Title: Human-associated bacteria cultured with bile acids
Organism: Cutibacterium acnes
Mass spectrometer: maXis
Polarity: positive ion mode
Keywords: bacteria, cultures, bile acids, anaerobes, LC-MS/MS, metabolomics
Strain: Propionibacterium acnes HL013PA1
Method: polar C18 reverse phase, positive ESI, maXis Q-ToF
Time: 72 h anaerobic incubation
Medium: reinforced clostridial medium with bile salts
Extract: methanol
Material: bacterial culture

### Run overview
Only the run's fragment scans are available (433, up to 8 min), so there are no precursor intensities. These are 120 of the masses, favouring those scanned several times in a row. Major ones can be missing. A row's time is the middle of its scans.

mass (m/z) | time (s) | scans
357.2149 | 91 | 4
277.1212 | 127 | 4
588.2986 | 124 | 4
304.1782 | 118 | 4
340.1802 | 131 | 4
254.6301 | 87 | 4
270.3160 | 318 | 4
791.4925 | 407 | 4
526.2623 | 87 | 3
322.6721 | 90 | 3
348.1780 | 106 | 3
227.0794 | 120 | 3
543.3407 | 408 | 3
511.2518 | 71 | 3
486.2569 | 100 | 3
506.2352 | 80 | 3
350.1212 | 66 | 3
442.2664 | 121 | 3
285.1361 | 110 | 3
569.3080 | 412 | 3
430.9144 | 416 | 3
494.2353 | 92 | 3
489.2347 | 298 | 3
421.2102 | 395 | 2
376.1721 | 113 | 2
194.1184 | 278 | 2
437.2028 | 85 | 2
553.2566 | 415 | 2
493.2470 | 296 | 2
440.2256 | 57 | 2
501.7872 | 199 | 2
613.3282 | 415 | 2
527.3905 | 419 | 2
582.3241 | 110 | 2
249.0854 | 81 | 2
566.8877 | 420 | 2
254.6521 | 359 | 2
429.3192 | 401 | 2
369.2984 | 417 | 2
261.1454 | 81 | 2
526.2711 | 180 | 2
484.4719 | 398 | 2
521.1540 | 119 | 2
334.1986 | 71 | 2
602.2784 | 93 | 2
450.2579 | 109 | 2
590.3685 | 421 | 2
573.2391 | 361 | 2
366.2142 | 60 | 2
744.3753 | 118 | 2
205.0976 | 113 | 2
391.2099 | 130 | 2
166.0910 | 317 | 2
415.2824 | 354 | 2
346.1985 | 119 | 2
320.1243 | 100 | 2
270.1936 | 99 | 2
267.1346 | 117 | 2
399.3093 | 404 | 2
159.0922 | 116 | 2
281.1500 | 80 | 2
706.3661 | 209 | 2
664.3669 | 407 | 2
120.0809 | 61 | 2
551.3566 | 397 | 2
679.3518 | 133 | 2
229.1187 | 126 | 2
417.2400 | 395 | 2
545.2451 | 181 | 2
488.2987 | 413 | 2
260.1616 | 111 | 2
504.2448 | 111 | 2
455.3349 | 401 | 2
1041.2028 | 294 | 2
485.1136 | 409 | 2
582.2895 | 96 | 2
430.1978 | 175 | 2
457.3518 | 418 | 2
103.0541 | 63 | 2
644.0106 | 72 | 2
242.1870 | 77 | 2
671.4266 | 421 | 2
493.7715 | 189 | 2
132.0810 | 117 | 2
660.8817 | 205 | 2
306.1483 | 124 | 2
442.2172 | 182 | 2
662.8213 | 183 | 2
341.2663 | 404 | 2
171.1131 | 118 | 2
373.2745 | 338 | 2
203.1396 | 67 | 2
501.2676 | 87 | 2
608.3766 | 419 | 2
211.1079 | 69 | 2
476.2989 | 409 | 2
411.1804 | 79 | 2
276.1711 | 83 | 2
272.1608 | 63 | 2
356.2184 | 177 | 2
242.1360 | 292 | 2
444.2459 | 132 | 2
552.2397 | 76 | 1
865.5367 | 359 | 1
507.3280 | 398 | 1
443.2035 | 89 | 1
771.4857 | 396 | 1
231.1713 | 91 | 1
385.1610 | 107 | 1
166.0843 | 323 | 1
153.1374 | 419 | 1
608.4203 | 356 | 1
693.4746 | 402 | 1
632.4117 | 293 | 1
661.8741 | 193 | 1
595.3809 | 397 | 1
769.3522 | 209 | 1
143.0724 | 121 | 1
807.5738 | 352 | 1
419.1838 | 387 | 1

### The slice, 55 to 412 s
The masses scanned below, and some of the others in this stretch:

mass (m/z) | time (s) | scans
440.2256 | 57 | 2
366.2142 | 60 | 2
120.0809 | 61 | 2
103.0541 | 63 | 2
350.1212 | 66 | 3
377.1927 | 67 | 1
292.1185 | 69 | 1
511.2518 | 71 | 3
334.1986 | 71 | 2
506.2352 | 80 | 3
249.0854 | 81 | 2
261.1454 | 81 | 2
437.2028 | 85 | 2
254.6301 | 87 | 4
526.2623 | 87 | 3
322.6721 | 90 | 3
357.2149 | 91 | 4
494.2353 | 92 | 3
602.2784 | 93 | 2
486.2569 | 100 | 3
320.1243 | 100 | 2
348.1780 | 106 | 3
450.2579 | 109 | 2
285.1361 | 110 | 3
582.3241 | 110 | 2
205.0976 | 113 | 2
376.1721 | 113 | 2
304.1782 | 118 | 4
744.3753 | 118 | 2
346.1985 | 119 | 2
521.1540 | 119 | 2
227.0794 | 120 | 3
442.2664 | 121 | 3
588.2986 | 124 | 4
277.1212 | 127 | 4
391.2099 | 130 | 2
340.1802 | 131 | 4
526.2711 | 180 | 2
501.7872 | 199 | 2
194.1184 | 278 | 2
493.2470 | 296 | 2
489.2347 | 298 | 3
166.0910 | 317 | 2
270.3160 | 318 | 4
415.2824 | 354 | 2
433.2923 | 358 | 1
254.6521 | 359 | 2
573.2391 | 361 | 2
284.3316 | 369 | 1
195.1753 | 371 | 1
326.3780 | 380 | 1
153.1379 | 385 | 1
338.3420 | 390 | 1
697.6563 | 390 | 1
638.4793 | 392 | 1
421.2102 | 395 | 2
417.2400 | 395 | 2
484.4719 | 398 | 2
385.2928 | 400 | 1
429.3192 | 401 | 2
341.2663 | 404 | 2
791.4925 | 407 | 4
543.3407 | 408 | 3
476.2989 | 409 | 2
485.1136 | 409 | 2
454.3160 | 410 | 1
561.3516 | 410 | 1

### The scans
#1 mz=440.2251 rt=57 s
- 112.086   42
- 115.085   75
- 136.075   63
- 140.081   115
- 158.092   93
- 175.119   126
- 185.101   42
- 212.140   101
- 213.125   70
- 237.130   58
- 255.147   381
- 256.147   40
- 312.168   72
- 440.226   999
Ion C18H30N7O6+, likely [M+H]+ of C18H29N7O6; structure open. Likely class: Polypeptides.
Candidates for C18H29N7O6 [M+H]+, with the chance of each: N=C(N)NCCCC(NC(=O)C1CCCN1C(=O)CNC(=O)C1CCC(=O)N1)C(=O)O (in silico), p=16%; none of these, p=84%
Peaks: 136.075 C8H10NO+; 158.092 C6H12N3O2+; 175.119 C6H15N4O2+; 212.140 C10H18N3O2+; 213.125 C13H15N3+•; 237.130 C6H17N6O4+; 440.226 precursor

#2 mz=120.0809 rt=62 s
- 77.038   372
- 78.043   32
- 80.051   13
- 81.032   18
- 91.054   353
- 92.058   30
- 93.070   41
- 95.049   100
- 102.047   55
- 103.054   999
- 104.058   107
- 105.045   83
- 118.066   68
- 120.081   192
The ion is C8H10N+.
Peaks: 77.038 C6H5+ (loss of C2H5N); 91.054 C7H7+ (loss of CH3N); 93.070 C7H9+ (loss of HCN); 103.054 C8H7+ (loss of NH3); 120.081 precursor

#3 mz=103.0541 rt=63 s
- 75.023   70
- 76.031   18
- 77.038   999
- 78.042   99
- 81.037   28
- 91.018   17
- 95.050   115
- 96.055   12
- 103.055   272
The ion is C8H7+.
Peaks: 77.038 C6H5+ (loss of C2H2); 103.055 precursor

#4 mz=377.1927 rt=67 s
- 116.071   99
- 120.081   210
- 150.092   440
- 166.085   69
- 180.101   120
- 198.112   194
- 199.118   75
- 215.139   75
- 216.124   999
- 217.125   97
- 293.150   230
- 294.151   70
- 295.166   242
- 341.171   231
Ion C16H29N2O8+, likely [M+H]+ of C16H28N2O8; structure open.
Peaks: 116.071 C5H10NO2+; 120.081 C8H10N+; 150.092 C9H12NO+; 166.085 C9H12NO2+; 180.101 C10H14NO2+; 198.112 C10H16NO3+; 215.139 C10H19N2O3+; 216.124 C10H18NO4+; 293.150 C15H21N2O4+; 295.166 C15H23N2O4+; 341.171 C16H25N2O6+ (loss of 2 H2O)

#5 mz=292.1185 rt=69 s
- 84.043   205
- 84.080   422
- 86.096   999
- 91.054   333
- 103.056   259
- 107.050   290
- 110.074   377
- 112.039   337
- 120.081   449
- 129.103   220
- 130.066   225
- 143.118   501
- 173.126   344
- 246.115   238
The ion is C15H18NO5+. Another ion of the same compound would help confirm this.
Peaks: 84.043 C4H6NO+; 84.080 C5H10N+; 86.096 C5H12N+; 91.054 C7H7+; 107.050 C7H7O+; 112.039 C5H6NO2+; 120.081 C8H10N+; 130.066 C9H8N+

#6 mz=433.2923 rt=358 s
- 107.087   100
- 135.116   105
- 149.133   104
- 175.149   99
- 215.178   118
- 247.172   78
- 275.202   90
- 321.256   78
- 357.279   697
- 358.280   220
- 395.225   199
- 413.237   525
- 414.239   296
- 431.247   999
The ion is C24H42NaO5+. Another ion of the same compound would help confirm this. Some main peaks are unassigned, so the spectrum may be mixed.

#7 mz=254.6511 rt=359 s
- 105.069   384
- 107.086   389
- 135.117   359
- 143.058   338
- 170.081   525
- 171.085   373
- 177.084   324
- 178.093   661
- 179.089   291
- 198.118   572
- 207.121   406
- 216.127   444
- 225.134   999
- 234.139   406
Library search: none. No confident formula.

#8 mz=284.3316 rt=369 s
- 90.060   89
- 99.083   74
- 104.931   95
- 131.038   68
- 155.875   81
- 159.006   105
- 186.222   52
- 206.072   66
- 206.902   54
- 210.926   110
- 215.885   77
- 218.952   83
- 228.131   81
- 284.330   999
Best ion formula, uncertain: C19H42N+. This scan alone may not settle the call.

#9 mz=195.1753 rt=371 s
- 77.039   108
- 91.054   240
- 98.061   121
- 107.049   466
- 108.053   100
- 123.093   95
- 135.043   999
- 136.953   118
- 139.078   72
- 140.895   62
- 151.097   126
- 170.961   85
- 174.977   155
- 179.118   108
The ion is C13H23O+. This scan alone may not settle the call. Some main peaks are unassigned, so the spectrum may be mixed.

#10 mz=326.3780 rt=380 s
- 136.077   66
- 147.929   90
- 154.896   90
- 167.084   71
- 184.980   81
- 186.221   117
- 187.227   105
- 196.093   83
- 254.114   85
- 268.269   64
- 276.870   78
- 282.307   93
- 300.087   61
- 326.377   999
The ion is C22H48N+.

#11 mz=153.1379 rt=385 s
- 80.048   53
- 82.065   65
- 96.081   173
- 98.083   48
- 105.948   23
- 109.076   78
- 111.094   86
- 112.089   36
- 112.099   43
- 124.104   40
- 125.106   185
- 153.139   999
The ion is C9H17N2+. This scan alone may not settle the call.

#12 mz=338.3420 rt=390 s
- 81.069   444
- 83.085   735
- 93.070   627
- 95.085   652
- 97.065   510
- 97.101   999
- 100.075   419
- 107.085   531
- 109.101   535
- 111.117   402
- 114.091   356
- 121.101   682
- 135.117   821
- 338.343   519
Ion C22H44NO+, likely [M+H]+ of C22H43NO; structure open.
Peaks: 81.069 C6H9+; 83.085 C6H11+; 93.070 C7H9+; 95.085 C7H11+; 97.065 C6H9O+; 97.101 C7H13+; 100.075 C5H10NO+; 107.085 C8H11+; 109.101 C8H13+; 111.117 C8H15+; 114.091 C6H12NO+; 121.101 C9H13+; 135.117 C10H15+; 338.343 precursor

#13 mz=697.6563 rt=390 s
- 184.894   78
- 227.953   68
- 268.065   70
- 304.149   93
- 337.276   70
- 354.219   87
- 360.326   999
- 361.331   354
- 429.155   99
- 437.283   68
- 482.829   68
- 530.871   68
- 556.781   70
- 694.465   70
Comes out with scan 12, and together they fit one molecule, C22H43NO, as [M+H]+ there and [2M+Na]+ here. That would make the ion C44H86N2NaO2+.
Peaks: 360.326 C24H42NO+

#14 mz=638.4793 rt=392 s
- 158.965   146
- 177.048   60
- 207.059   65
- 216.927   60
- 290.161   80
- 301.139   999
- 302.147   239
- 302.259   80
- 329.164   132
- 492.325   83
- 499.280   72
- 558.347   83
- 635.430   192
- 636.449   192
Best ion formula, uncertain: C33H69NO8P+. This scan alone may not settle the call.
Peaks: 301.139 C11H26O7P+

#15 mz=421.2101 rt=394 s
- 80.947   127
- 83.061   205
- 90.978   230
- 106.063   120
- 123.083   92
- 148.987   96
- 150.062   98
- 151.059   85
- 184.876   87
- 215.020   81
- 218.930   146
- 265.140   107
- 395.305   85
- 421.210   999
Best ion formula, uncertain: C23H30N2NaO4+. This scan alone may not settle the call.

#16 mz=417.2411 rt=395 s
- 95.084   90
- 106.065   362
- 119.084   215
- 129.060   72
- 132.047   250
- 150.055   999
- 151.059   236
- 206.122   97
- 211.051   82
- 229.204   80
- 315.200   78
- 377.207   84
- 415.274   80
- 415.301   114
Best ion formula, uncertain: C23H33N2O5+. This scan alone may not settle the call.
Peaks: 106.065 C7H8N+; 150.055 C8H8NO2+; 211.051 C12H7N2O2+; 377.207 C20H29N2O5+ (loss of C3H4)

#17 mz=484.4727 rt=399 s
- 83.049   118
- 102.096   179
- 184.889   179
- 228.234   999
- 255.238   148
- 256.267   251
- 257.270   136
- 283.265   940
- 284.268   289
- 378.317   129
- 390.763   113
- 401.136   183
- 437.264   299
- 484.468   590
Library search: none. No confident formula. Fragments with one fitting formula: 83.049 C5H7O+.

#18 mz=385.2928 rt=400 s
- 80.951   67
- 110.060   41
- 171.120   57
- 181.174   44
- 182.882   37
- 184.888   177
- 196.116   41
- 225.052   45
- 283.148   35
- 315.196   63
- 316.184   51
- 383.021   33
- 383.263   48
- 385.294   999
Reads as siloxane background ion. This scan alone may not settle the call.

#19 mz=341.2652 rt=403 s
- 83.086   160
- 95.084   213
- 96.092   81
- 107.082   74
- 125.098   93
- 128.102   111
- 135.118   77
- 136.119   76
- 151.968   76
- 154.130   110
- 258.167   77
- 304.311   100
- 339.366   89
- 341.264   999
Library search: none. No confident formula. Fragments with one fitting formula: 83.086 C6H11+.

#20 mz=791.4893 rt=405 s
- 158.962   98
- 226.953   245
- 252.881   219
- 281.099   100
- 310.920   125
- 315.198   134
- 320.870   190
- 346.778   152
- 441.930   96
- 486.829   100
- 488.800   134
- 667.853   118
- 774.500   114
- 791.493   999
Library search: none. No confident formula.

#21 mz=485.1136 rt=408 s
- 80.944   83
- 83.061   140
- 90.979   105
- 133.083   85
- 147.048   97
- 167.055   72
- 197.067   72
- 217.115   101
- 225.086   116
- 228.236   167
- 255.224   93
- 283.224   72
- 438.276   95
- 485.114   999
Best ion formula, uncertain: C23H21F3N2NaO3S+. Another ion of the same compound would help confirm this.

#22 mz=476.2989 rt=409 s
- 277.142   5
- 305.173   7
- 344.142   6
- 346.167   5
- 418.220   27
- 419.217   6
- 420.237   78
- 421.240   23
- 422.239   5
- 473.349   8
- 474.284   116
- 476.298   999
Best ion formula, uncertain: C25H43NNaO6+. This scan alone may not settle the call.

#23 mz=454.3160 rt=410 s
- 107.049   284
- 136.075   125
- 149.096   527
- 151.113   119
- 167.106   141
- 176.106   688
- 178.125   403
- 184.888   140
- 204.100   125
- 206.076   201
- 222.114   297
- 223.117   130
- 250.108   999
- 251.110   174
Best ion formula, uncertain: C25H44NO6+. Another ion of the same compound would help confirm this.

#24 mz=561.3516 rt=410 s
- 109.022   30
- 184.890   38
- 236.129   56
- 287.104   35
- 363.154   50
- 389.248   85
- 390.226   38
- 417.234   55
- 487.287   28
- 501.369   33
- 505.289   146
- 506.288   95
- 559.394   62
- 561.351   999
Tentatively CCCCCCCCCCCCCCCC(=O)NC(CCC(=O)ON1C(=O)CCC1=O)C(=O)OC(C)(C)C or a related isomer (C29H50N2O7, [M+Na]+).
Peaks: 236.129 C13H18NO3+; 363.154 C16H24N2NaO6+; 389.248 C27H33O2+; 417.234 C21H34N2NaO5+; 505.289 C25H42N2NaO7+ (loss of C4H8); 561.351 precursor

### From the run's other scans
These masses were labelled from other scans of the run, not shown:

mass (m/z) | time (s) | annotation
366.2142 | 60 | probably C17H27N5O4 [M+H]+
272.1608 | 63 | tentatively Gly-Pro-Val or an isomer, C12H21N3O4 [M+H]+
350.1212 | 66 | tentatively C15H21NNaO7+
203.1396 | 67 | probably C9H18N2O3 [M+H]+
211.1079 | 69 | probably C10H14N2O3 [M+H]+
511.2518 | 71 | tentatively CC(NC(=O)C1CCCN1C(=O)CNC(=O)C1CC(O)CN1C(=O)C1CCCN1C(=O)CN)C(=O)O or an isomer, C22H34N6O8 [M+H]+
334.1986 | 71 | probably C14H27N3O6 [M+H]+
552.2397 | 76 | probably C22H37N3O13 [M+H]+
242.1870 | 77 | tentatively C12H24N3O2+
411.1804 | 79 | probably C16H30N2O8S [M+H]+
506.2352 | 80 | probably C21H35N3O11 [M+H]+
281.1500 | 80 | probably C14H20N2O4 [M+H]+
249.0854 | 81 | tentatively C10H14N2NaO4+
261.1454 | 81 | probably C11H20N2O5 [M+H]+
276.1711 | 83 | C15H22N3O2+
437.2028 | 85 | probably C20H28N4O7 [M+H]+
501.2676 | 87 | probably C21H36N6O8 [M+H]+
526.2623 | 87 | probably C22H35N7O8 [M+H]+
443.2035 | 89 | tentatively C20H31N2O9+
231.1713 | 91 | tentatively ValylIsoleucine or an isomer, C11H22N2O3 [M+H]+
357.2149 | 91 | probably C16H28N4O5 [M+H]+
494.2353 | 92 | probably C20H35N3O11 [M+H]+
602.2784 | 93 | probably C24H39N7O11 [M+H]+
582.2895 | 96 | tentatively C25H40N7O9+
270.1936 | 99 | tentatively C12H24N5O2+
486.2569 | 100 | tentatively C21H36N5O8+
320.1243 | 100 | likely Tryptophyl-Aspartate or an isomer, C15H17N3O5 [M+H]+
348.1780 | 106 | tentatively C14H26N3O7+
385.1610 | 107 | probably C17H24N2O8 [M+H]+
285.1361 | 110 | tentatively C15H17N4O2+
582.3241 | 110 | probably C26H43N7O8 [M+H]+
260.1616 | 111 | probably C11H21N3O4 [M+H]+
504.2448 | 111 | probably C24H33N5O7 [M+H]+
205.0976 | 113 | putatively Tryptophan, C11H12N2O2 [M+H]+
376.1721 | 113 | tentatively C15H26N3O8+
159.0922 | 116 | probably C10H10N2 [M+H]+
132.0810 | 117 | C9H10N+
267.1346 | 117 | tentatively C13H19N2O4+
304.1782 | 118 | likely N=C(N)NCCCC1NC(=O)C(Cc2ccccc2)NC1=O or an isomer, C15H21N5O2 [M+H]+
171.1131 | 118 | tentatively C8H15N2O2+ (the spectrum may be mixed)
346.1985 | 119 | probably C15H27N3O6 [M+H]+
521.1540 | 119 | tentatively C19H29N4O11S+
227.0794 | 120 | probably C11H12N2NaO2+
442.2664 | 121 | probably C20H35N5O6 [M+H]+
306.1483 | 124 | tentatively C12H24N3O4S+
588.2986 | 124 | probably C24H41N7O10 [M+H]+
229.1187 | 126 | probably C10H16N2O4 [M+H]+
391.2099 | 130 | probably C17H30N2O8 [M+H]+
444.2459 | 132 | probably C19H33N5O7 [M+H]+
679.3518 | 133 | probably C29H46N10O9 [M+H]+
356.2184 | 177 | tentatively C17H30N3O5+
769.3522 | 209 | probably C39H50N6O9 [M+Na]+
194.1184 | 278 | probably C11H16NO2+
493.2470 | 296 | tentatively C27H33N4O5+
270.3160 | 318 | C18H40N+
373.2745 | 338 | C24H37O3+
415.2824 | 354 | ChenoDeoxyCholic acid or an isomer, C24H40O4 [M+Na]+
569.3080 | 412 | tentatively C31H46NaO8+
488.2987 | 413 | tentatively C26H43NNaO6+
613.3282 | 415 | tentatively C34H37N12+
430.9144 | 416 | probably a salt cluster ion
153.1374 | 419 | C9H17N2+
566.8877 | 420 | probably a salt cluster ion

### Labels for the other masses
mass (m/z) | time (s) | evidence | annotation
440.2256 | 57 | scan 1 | probably C18H29N7O6 [M+H]+
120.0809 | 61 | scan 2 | C8H10N+
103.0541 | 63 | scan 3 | C8H7+
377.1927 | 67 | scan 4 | probably C16H28N2O8 [M+H]+
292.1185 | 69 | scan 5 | probably C15H18NO5+
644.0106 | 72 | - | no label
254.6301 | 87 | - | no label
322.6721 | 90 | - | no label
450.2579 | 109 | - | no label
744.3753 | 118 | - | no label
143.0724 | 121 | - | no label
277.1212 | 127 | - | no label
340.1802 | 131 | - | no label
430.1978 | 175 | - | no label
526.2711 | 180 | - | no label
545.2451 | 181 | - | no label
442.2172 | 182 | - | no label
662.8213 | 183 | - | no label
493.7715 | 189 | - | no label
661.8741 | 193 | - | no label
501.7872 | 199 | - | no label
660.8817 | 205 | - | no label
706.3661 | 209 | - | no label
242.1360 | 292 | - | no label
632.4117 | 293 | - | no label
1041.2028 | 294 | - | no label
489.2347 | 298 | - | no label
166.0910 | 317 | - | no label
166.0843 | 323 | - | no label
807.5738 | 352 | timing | probably [2M+Na]+ of the molecule that gives 415.2824 (ChenoDeoxyCholic acid or an isomer)
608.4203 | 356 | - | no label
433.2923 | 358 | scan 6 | probably C24H42NaO5+ (the spectrum may be mixed)
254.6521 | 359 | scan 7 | no label
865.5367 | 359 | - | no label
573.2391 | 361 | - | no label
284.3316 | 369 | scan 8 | tentatively C19H42N+
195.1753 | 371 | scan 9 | probably C13H23O+ (the spectrum may be mixed)
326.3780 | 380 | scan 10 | probably C22H48N+
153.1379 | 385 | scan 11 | probably C9H17N2+
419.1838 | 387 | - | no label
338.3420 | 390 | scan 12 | probably C22H43NO [M+H]+
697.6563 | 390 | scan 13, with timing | probably [2M+Na]+ of the molecule that gives 338.3420 (C22H43NO)
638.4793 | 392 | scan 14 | tentatively C33H69NO8P+
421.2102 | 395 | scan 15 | tentatively C23H30N2NaO4+
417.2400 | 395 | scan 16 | tentatively C23H33N2O5+
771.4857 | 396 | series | probably an ethoxylated polymer, one of a series with steps of C2H4O
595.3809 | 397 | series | probably an ethoxylated polymer, one of a series with steps of C2H4O
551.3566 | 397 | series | probably an ethoxylated polymer, one of a series with steps of C2H4O
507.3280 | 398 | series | probably an ethoxylated polymer, one of a series with steps of C2H4O
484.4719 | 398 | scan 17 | no label
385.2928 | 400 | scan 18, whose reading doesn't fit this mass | no label
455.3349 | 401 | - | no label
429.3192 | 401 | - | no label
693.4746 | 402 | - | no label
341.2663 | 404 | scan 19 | no label
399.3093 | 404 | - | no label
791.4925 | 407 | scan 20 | no label
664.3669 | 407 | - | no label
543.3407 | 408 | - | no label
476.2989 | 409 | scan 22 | tentatively C25H43NNaO6+
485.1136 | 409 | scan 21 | tentatively C23H21F3N2NaO3S+
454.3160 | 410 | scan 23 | tentatively C25H44NO6+
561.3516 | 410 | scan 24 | tentatively CCCCCCCCCCCCCCCC(=O)NC(CCC(=O)ON1C(=O)CCC1=O)C(=O)OC(C)(C)C or an isomer, C29H50N2O7 [M+Na]+
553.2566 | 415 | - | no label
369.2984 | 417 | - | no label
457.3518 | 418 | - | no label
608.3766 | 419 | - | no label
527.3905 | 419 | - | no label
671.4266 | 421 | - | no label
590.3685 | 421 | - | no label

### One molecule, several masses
- At 354 s, 2 masses probably come from one molecule, ChenoDeoxyCholic acid or an isomer (C24H40O4): 415.2824 [M+Na]+ and 807.5738 [2M+Na]+.
- At 390 s, 2 masses probably come from one molecule, C22H43NO: 338.3420 [M+H]+ and 697.6563 [2M+Na]+.